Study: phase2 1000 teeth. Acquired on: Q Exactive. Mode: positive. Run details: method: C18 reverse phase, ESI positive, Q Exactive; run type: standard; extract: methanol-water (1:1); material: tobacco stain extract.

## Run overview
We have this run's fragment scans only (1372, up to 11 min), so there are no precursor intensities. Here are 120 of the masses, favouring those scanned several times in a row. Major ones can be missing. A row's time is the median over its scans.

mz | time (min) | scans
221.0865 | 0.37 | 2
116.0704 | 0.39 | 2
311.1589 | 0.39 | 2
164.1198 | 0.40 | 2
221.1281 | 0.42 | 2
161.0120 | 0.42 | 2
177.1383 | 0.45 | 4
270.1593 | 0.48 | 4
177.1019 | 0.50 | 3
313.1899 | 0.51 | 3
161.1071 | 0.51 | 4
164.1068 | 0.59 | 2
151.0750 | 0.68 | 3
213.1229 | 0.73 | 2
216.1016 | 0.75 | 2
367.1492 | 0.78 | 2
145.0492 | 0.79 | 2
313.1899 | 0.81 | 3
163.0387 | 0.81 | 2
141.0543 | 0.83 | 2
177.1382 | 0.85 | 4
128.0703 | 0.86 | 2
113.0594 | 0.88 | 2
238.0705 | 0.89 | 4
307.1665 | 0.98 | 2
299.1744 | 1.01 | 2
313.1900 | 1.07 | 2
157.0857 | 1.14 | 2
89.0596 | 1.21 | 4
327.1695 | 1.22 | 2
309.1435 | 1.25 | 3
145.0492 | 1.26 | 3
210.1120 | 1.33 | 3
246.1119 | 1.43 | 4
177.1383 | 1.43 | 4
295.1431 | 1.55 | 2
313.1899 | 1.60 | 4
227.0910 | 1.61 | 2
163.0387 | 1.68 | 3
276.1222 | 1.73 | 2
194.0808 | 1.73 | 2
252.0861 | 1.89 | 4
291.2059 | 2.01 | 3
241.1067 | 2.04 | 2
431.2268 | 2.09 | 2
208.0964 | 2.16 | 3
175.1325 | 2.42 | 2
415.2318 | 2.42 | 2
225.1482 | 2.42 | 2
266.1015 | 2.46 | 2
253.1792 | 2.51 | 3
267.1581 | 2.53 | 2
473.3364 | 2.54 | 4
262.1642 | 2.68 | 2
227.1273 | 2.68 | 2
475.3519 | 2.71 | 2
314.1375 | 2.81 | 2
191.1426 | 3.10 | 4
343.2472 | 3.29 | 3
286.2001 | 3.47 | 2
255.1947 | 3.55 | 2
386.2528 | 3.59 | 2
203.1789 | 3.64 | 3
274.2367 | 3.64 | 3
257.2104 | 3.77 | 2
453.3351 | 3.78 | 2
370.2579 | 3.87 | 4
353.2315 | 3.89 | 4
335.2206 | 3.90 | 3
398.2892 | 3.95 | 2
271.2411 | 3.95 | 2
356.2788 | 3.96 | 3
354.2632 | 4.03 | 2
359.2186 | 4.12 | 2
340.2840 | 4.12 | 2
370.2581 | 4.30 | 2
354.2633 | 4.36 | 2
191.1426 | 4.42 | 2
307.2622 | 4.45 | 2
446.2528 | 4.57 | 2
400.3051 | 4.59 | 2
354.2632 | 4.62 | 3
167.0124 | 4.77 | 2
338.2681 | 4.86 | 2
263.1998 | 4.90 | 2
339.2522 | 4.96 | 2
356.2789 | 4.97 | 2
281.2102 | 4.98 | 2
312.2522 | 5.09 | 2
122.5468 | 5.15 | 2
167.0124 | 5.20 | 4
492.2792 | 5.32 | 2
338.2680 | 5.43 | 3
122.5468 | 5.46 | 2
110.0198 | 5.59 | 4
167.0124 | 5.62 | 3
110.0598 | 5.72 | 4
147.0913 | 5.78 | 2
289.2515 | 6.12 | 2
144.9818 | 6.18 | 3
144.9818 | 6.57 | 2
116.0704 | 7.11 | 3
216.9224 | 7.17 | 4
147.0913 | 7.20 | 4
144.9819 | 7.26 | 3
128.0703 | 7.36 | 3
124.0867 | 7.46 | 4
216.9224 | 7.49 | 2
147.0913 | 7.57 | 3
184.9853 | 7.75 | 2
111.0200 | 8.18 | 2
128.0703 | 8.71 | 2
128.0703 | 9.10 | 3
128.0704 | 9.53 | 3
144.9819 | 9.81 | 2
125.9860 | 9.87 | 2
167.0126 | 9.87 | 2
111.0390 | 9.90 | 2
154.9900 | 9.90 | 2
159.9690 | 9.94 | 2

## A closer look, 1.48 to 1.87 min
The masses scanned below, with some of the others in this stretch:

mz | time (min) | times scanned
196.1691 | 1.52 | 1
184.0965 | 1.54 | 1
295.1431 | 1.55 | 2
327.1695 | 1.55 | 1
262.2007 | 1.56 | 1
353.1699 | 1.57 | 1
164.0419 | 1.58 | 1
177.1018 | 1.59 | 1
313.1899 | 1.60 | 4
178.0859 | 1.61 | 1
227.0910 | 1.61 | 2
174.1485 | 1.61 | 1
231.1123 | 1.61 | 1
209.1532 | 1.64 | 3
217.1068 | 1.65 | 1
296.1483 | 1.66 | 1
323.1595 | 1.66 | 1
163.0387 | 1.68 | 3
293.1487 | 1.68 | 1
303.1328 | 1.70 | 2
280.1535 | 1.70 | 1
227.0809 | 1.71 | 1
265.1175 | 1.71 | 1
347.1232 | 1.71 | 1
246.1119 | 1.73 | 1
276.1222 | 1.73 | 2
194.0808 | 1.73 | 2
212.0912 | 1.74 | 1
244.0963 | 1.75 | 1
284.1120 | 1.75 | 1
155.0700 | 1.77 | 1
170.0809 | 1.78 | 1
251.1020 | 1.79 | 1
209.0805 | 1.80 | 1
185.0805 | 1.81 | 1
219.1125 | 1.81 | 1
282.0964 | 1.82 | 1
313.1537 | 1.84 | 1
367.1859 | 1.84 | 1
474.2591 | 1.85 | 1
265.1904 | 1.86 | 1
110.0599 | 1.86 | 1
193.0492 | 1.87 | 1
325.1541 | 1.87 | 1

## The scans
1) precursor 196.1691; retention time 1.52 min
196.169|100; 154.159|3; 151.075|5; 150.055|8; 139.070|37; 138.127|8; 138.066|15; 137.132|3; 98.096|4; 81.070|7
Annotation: Best ion formula, uncertain: C12H22NO+.

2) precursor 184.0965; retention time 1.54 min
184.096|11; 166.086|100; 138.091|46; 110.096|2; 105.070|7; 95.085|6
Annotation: Ion C9H14NO3+, likely [M+H]+ of C9H13NO3; structure open. (p = 0.93).
Assigned peaks: 95.085 C7H11+ | 105.070 C8H9+ | 138.091 C8H12NO+ | 166.086 C9H12NO2+ | 184.096 C9H14NO3+ (precursor)

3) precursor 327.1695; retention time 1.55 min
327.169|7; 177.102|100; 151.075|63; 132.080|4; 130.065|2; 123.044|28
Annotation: Ion C19H23N2O3+, likely [M+H]+ of C19H22N2O3; structure open. (p = 0.87).
Assigned peaks: 123.044 C7H7O2+ | 151.075 C9H11O2+ | 177.102 C10H13N2O+ | 327.169 C19H23N2O3+ (precursor)

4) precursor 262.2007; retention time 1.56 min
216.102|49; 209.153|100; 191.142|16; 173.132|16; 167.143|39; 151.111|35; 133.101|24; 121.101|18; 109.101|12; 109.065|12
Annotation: Ion C13H28NO4+, likely [M+NH4]+ of C13H24O4; structure open. (p = 0.93).
Assigned peaks: 109.065 C7H9O+ | 109.101 C8H13+ | 121.101 C9H13+ | 133.101 C10H13+ | 151.111 C10H15O+ | 167.143 C11H19O+ | 173.132 C13H17+ | 191.142 C13H19O+ | 209.153 C13H21O2+

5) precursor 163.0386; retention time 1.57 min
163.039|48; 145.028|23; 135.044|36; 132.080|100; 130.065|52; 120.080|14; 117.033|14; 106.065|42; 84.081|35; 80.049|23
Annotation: Neutral losses: H2O to 145.028, CO to 135.044, CH2O2 to 117.033. Low-mass fragments fit 84.081 C5H10N+. Often a marker: 84.081 (lysine or pipecolate immonium); isomers are possible.

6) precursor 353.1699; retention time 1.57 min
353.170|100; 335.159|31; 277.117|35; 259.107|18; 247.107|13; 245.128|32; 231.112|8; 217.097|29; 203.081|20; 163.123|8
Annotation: Best ion formula, uncertain: C17H25N2O6+. (p = 0.70).
Assigned peaks: 163.123 C10H15N2+ | 203.081 C11H11N2O2+ | 217.097 C12H13N2O2+ | 231.112 C13H15N2O2+ | 245.128 C14H17N2O2+ | 247.107 C13H15N2O3+ | 259.107 C14H15N2O3+ | 277.117 C14H17N2O4+ | 335.159 C17H23N2O5+ | 353.170 C17H25N2O6+ (precursor)

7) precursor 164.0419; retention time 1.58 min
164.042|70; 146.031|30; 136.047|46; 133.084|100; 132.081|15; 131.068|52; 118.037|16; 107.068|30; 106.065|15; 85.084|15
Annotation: Neutral losses: H2O to 146.031, CO to 136.047, CH2O2 to 118.037.

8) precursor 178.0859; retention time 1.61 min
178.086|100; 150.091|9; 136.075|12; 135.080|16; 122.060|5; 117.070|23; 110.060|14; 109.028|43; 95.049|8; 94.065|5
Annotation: Ion formula C10H12NO2+; adduct and structure open. (p = 0.93).
Assigned peaks: 94.065 C6H8N+ | 95.049 C6H7O+ | 109.028 C6H5O2+ | 110.060 C6H8NO+ | 117.070 C9H9+ | 122.060 C7H8NO+ | 135.080 C9H11O+ | 136.075 C8H10NO+ | 150.091 C9H12NO+ | 178.086 C10H12NO2+ (precursor)

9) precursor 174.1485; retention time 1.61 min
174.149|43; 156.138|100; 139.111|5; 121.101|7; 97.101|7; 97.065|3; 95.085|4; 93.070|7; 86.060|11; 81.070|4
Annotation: Tentatively 9-aminononanoic acid, NCCCCCCCCC(=O)O (C9H19NO2, [M+H]+). (p = 0.65).
Assigned peaks: 86.060 C4H8NO+ | 93.070 C7H9+ | 97.101 C7H13+ | 121.101 C9H13+ | 139.111 C9H15O+ | 156.138 C9H18NO+ | 174.149 C9H20NO2+ (precursor)
Structure candidates for C9H19NO2 [M+H]+, most likely first: 9-aminononanoic acid, NCCCCCCCCC(=O)O: 0.65 | other: 0.35

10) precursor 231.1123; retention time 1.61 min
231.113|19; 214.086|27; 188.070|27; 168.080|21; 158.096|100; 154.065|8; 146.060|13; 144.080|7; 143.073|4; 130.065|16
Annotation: [M+H]+, C13H14N2O2, c12ccccc1[nH]c1c2CC(C(=O)O)NC1C, Tetrahydroharman-3-carboxylic acid [level 2].
Assigned peaks: 130.065 C9H8N+ indolylmethyl (quinolinium) | 144.080 C10H10N+ | 146.060 C9H8NO+ | 154.065 C11H8N+ | 158.096 C11H12N+ | 168.080 C12H10N+ | 188.070 C11H10NO2+ | 214.086 C13H12NO2+ | 231.113 C13H15N2O2+ (precursor)

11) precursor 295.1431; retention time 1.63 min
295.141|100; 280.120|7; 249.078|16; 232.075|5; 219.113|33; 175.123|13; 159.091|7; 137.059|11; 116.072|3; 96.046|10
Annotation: Candidate ion formulas, none certain: C18H19N2O2+, score 0.73. Top candidate: [M+H]+ of C18H18N2O2. Under C18H19N2O2+: fragments: 232.075 C16H10NO+, 219.113 C12H15N2O2+, 175.123 C11H15N2+, 159.091 C10H11N2+, 137.059 C8H9O2+.

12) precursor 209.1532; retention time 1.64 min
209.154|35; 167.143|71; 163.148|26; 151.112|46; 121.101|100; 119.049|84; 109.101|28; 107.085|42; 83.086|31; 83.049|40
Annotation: Ion formula C13H21O2+; adduct and structure open. (p = 1.00).
Assigned peaks: 83.049 C5H7O+ | 83.086 C6H11+ | 107.085 C8H11+ | 109.101 C8H13+ | 121.101 C9H13+ | 151.112 C10H15O+ | 163.148 C12H19+ | 167.143 C11H19O+ | 209.154 C13H21O2+ (precursor)

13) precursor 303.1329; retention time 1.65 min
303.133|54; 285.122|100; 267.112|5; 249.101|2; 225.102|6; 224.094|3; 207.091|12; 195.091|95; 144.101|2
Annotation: Tentatively Aspergillspin B, OCC(O)C(O)CC(O)c1nccc2c1[nH]c1ccccc12 (C16H18N2O4, [M+H]+). (p = 0.62). Class: Harmala alkaloids.
Assigned peaks: 195.091 C13H11N2+ | 207.091 C14H11N2+ | 225.102 C14H13N2O+ | 267.112 C16H15N2O2+ | 285.122 C16H17N2O3+ | 303.133 C16H19N2O4+ (precursor)
Structure candidates for C16H18N2O4 [M+H]+, most likely first: Aspergillspin B, OCC(O)C(O)CC(O)c1nccc2c1[nH]c1ccccc12: 0.62 | other: 0.38

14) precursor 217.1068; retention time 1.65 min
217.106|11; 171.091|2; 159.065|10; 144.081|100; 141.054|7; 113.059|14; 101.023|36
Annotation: Ion formula C10H17O5+; adduct and structure open. A better scan would help confirm this. Much of the strong signal is not assigned to this ion.

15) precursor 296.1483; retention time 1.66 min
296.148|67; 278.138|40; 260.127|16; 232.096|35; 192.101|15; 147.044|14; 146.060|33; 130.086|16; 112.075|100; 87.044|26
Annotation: Ion C15H22NO5+, likely [M+H]+ of C15H21NO5; structure open. (p = 0.99). Class: Organooxygen compounds.
Assigned peaks: 87.044 C4H7O2+ | 112.075 C6H10NO+ | 130.086 C6H12NO2+ | 146.060 C9H8NO+ | 147.044 C9H7O2+ | 192.101 C11H14NO2+ | 232.096 C13H14NO3+ | 260.127 C15H18NO3+ | 278.138 C15H20NO4+ | 296.148 C15H22NO5+ (precursor)

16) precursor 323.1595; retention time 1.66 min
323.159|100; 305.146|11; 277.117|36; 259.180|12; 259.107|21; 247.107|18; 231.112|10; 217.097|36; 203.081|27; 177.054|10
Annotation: Ion C16H23N2O5+, likely [M+H]+ of C16H22N2O5; structure open. (p = 0.81).
Assigned peaks: 177.054 C10H9O3+ | 203.081 C11H11N2O2+ | 217.097 C12H13N2O2+ | 231.112 C13H15N2O2+ | 247.107 C13H15N2O3+ | 259.107 C14H15N2O3+ | 277.117 C14H17N2O4+ | 323.159 C16H23N2O5+ (precursor)

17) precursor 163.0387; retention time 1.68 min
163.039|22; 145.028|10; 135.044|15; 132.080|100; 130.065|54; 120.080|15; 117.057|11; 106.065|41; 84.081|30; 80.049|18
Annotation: Neutral losses: CO to 135.044. Low-mass fragments fit 84.081 C5H10N+. Often a marker: 84.081 (lysine or pipecolate immonium); isomers are possible.

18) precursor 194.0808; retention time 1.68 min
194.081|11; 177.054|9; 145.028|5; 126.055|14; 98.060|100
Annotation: Best ion formula, uncertain: C10H12NO3+. (p = 0.71).
Assigned peaks: 98.060 C5H8NO+ | 126.055 C6H8NO2+ | 145.028 C9H5O2+ | 177.054 C10H9O3+ | 194.081 C10H12NO3+ (precursor)

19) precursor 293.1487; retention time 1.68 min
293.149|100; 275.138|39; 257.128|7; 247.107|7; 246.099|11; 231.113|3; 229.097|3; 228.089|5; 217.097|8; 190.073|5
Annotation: Ion C15H21N2O4+, likely [M+H]+ of C15H20N2O4; structure open. (p = 0.79).
Assigned peaks: 190.073 C10H10N2O2+• | 217.097 C12H13N2O2+ | 228.089 C13H12N2O2+• | 229.097 C13H13N2O2+ | 231.113 C13H15N2O2+ | 246.099 C13H14N2O3+• | 247.107 C13H15N2O3+ | 257.128 C15H17N2O2+ | 275.138 C15H19N2O3+ | 293.149 C15H21N2O4+ (precursor)

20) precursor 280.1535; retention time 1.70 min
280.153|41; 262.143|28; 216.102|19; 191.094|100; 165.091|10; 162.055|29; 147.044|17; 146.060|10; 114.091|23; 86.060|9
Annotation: Ion formula C15H22NO4+; adduct and structure open. (p = 1.00).
Assigned peaks: 86.060 C4H8NO+ | 114.091 C6H12NO+ | 146.060 C9H8NO+ | 147.044 C9H7O2+ | 162.055 C9H8NO2+ | 165.091 C10H13O2+ | 191.094 C11H13NO2+• | 216.102 C13H14NO2+ | 262.143 C15H20NO3+ | 280.153 C15H22NO4+ (precursor)

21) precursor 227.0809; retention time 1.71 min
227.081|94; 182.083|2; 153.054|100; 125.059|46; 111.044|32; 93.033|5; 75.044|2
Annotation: No annotation.

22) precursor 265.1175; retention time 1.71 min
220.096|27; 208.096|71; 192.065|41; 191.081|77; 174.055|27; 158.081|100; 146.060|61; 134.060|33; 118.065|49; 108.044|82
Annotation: Best ion formula, uncertain: C13H17N2O4+. (p = 0.66).
Assigned peaks: 108.044 C6H6NO+ | 118.065 C8H8N+ | 134.060 C8H8NO+ | 146.060 C9H8NO+ | 158.081 C7H12NO3+ | 174.055 C10H8NO2+ | 191.081 C10H11N2O2+ | 192.065 C10H10NO3+ | 208.096 C11H14NO3+ | 220.096 C12H14NO3+

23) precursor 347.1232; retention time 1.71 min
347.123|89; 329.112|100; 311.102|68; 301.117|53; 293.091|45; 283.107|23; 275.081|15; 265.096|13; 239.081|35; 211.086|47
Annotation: Ion C17H19N2O6+, likely [M+H]+ of C17H18N2O6; structure open. (p = 0.97).
Assigned peaks: 211.086 C13H11N2O+ | 239.081 C14H11N2O2+ | 265.096 C16H13N2O2+ | 275.081 C17H11N2O2+ | 283.107 C16H15N2O3+ | 293.091 C17H13N2O3+ | 301.117 C16H17N2O4+ | 311.102 C17H15N2O4+ | 329.112 C17H17N2O5+ | 347.123 C17H19N2O6+ (precursor)
Structure candidates for C17H18N2O6 [M+H]+, most likely first: O=C(O)c1cc2c([nH]c3ccccc32)c(C(O)CC(O)C(O)CO)n1 (in silico): 0.13 | O=C(O)C(O)CC(O)C(O)C(O)c1nccc2c1[nH]c1ccccc12 (in silico): 0.04 | other: 0.83

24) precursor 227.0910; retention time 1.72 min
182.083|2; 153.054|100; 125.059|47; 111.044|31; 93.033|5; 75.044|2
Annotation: Ion C11H15O5+, likely [M+H]+ of C11H14O5; structure open. (p = 0.99).
Assigned peaks: 93.033 C6H5O+ | 111.044 C6H7O2+ | 125.059 C7H9O2+ | 153.054 C8H9O3+
Structure candidates for C11H14O5 [M+H]+, most likely first: 2-(4-hydroxy-3-methoxyphenyl)-1,3-dioxan-5-ol, COc1cc(C2OCC(O)CO2)ccc1O: 0.13 | other: 0.87

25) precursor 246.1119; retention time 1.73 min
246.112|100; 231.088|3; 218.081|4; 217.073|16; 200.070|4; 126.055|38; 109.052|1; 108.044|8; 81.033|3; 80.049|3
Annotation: Ion formula C14H16NO3+; adduct and structure open. (p = 0.99).
Assigned peaks: 80.049 C5H6N+ | 81.033 C5H5O+ | 108.044 C6H6NO+ | 126.055 C6H8NO2+ | 200.070 C12H10NO2+ | 217.073 C12H11NO3+• | 218.081 C12H12NO3+ | 246.112 C14H16NO3+ (precursor)

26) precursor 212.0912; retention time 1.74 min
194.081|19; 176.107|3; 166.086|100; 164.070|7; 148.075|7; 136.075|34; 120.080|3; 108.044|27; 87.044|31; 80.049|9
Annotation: Ion C10H14NO4+, likely [M+H]+ of C10H13NO4; structure open. (p = 0.93).
Assigned peaks: 80.049 C5H6N+ | 87.044 C4H7O2+ | 108.044 C6H6NO+ | 136.075 C8H10NO+ | 148.075 C9H10NO+ | 164.070 C9H10NO2+ | 166.086 C9H12NO2+ | 194.081 C10H12NO3+
Structure candidates for C10H13NO4 [M+H]+, most likely first: 4-[2-formyl-5-(hydroxymethyl)pyrrol-1-yl]butanoic acid, O=Cc1ccc(CO)n1CCCC(=O)O: 0.33 | 2-[2-formyl-5-(hydroxymethyl)pyrrol-1-yl]butanoic acid, CCC(C(=O)O)n1c(C=O)ccc1CO: 0.04 | other: 0.63

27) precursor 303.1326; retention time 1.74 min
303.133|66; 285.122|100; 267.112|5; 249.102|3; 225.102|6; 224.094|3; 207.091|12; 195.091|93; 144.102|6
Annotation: Tentatively Aspergillspin B, OCC(O)C(O)CC(O)c1nccc2c1[nH]c1ccccc12 (C16H18N2O4, [M+H]+). (p = 0.61).
Assigned peaks: 144.102 C7H14NO2+ | 195.091 C13H11N2+ | 207.091 C14H11N2+ | 225.102 C14H13N2O+ | 267.112 C16H15N2O2+ | 285.122 C16H17N2O3+ | 303.133 C16H19N2O4+ (precursor)
Structure candidates for C16H18N2O4 [M+H]+, most likely first: Aspergillspin B, OCC(O)C(O)CC(O)c1nccc2c1[nH]c1ccccc12: 0.61 | other: 0.39

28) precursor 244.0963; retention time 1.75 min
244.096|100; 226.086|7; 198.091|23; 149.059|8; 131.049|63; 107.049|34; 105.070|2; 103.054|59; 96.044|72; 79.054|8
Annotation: Ion formula C14H14NO3+; adduct and structure open. (p = 0.94).
Assigned peaks: 79.054 C6H7+ | 96.044 C5H6NO+ | 103.054 C8H7+ | 107.049 C7H7O+ | 131.049 C9H7O+ | 149.059 C9H9O2+ | 198.091 C13H12NO+ | 226.086 C14H12NO2+ | 244.096 C14H14NO3+ (precursor)

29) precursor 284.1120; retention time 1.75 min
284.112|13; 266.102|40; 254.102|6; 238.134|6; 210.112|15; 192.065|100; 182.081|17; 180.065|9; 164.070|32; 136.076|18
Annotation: Ion C13H18NO6+, likely [M+H]+ of C13H17NO6; structure open. (p = 0.84).
Assigned peaks: 136.076 C8H10NO+ | 164.070 C9H10NO2+ | 180.065 C9H10NO3+ | 182.081 C9H12NO3+ | 192.065 C10H10NO3+ | 210.112 C11H16NO3+ | 254.102 C12H16NO5+ | 266.102 C13H16NO5+ | 284.112 C13H18NO6+ (precursor)

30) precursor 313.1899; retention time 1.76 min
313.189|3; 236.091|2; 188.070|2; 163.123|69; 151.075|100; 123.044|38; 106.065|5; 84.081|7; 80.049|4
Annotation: Ion formula C19H25N2O2+; adduct and structure open. (p = 0.91).
Assigned peaks: 80.049 C5H6N+ | 84.081 C5H10N+ | 106.065 C7H8N+ | 123.044 C7H7O2+ | 151.075 C9H11O2+ | 163.123 C10H15N2+ | 313.189 C19H25N2O2+ (precursor)

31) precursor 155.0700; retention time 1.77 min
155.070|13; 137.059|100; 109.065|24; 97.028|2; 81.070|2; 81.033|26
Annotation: Ion C8H11O3+, likely [M+H]+ of C8H10O3; structure open. (p = 0.89).
Assigned peaks: 81.033 C5H5O+ | 109.065 C7H9O+ | 137.059 C8H9O2+ | 155.070 C8H11O3+ (precursor)

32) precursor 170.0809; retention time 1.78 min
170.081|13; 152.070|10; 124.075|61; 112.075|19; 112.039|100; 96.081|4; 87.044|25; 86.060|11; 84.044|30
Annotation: Ion formula C8H12NO3+; adduct and structure open. (p = 0.99).
Assigned peaks: 84.044 C4H6NO+ | 86.060 C4H8NO+ | 87.044 C4H7O2+ | 96.081 C6H10N+ | 112.039 C5H6NO2+ | 112.075 C6H10NO+ | 124.075 C7H10NO+ | 152.070 C8H10NO2+ | 170.081 C8H12NO3+ (precursor)

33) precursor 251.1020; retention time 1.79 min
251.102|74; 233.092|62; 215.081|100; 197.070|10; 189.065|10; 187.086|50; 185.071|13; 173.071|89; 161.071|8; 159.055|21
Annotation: Ion C12H15N2O4+, likely [M+H]+ of C12H14N2O4; structure open. (p = 0.99).
Assigned peaks: 159.055 C9H7N2O+ | 161.071 C9H9N2O+ | 173.071 C10H9N2O+ | 185.071 C11H9N2O+ | 187.086 C11H11N2O+ | 189.065 C10H9N2O2+ | 197.070 C12H9N2O+ | 215.081 C12H11N2O2+ | 233.092 C12H13N2O3+ | 251.102 C12H15N2O4+ (precursor)
Structure candidates for C12H14N2O4 [M+H]+, most likely first: 2-(furan-2-yl)-5-(2S,3S,4-trihydroxybutyl)pyrazine, OCC(O)C(O)Cc1cnc(-c2ccco2)cn1: 0.18 | 2-(furan-2-yl)-6-(2S,3S,4-trihydroxybutyl)pyrazine, OCC(O)C(O)Cc1cncc(-c2ccco2)n1: 0.12 | OCC(O)C(O)C(O)c1cnc2ccccc2n1: 0.05 | other: 0.65

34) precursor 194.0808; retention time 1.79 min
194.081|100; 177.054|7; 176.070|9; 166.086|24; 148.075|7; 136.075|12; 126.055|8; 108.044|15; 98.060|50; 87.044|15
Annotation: Elutes with scan 26, and together they fit one molecule, C10H13NO4, as [M+H]+ there and [M+H-H2O]+ here. The ion is then C10H12NO3+.
Assigned peaks: 87.044 C4H7O2+ | 98.060 C5H8NO+ | 108.044 C6H6NO+ | 126.055 C6H8NO2+ | 136.075 C8H10NO+ | 148.075 C9H10NO+ | 166.086 C9H12NO2+ | 176.070 C10H10NO2+ | 177.054 C10H9O3+ | 194.081 C10H12NO3+ (precursor)

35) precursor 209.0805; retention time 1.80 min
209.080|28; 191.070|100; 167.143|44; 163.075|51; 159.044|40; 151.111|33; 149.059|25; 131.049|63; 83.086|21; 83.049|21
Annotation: Ion formula C11H13O4+; adduct and structure open. (p = 1.00).
Assigned peaks: 83.049 C5H7O+ | 131.049 C9H7O+ | 149.059 C9H9O2+ | 159.044 C10H7O2+ | 163.075 C10H11O2+ | 191.070 C11H11O3+ | 209.080 C11H13O4+ (precursor)

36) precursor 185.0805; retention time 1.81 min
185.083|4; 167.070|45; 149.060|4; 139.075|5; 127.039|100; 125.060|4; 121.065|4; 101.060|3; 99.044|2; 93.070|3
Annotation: Ion C9H13O4+, likely [M+H]+ of C9H12O4; structure open. (p = 0.84).
Assigned peaks: 125.060 C7H9O2+ | 127.039 C6H7O3+ | 139.075 C8H11O2+ | 149.060 C9H9O2+ | 167.070 C9H11O3+

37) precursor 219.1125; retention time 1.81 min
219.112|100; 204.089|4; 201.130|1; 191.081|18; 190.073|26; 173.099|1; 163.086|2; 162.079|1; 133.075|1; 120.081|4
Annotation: Ion formula C12H15N2O2+; adduct and structure open. (p = 0.99).
Assigned peaks: 120.081 C8H10N+ | 163.086 C9H11N2O+ | 190.073 C10H10N2O2+• | 191.081 C10H11N2O2+ | 204.089 C11H12N2O2+• | 219.112 C12H15N2O2+ (precursor)

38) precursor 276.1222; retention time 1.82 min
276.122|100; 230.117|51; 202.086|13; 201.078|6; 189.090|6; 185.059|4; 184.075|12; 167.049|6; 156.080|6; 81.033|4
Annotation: Ion C15H18NO4+, likely [M+H]+ of C15H17NO4; structure open. (p = 0.92).
Assigned peaks: 81.033 C5H5O+ | 156.080 C11H10N+ | 167.049 C12H7O+ | 184.075 C12H10NO+ | 185.059 C12H9O2+ | 189.090 C12H13O2+ | 201.078 C12H11NO2+• | 202.086 C12H12NO2+ | 230.117 C14H16NO2+ | 276.122 C15H18NO4+ (precursor)

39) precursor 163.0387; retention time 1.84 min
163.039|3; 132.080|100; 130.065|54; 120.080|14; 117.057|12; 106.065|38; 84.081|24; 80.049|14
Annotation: Low-mass fragments fit 84.081 C5H10N+. Often a marker: 84.081 (lysine or pipecolate immonium); isomers are possible.

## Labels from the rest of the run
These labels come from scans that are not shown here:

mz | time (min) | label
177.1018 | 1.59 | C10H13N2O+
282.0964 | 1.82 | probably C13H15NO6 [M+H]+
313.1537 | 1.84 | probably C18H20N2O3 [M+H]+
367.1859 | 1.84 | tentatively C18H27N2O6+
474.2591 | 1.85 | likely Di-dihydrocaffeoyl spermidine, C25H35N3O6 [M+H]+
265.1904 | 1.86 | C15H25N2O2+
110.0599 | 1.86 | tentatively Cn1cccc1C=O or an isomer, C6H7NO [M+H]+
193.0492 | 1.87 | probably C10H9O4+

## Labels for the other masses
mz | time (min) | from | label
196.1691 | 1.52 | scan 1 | tentatively C12H22NO+
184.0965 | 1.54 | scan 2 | probably C9H13NO3 [M+H]+
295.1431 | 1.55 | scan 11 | no label
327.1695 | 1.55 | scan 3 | probably C19H22N2O3 [M+H]+
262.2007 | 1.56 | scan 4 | probably C13H24O4 [M+NH4]+
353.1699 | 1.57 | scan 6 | tentatively C17H25N2O6+
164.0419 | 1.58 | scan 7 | no label
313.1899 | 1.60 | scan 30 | C19H25N2O2+
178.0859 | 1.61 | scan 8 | C10H12NO2+
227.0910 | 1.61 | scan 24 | probably C11H14O5 [M+H]+
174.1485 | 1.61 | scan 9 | tentatively 9-aminononanoic acid, C9H19NO2 [M+H]+
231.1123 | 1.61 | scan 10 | putatively Tetrahydroharman-3-carboxylic acid, C13H14N2O2 [M+H]+
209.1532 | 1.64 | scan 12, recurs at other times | C13H21O2+ (perhaps background, or a peak's tail)
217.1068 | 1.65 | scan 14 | probably C10H17O5+ (the spectrum may be mixed)
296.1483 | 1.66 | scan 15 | probably C15H21NO5 [M+H]+
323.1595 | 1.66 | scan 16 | probably C16H22N2O5 [M+H]+
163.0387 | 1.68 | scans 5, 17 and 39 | no label
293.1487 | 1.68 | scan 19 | probably C15H20N2O4 [M+H]+
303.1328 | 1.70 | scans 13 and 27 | tentatively Aspergillspin B, C16H18N2O4 [M+H]+
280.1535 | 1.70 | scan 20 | C15H22NO4+
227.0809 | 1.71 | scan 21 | no label
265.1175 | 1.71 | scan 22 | tentatively C13H17N2O4+
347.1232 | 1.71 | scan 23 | probably C17H18N2O6 [M+H]+
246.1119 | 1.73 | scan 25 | C14H16NO3+
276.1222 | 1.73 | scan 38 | probably C15H17NO4 [M+H]+
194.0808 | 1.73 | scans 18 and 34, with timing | probably [M+H-H2O]+ of the molecule that gives 212.0912 (C10H13NO4)
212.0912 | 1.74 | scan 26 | probably C10H13NO4 [M+H]+
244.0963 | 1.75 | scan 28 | C14H14NO3+
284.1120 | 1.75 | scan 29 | probably C13H17NO6 [M+H]+
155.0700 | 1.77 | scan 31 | probably C8H10O3 [M+H]+
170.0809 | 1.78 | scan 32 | C8H12NO3+
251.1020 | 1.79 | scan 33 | probably C12H14N2O4 [M+H]+
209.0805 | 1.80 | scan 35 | C11H13O4+
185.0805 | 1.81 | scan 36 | probably C9H12O4 [M+H]+
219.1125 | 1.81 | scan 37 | C12H15N2O2+
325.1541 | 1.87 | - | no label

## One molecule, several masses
- At 1.74 min, 2 masses probably come from one molecule, C10H13NO4: 212.0912 [M+H]+ and 194.0808 [M+H-H2O]+.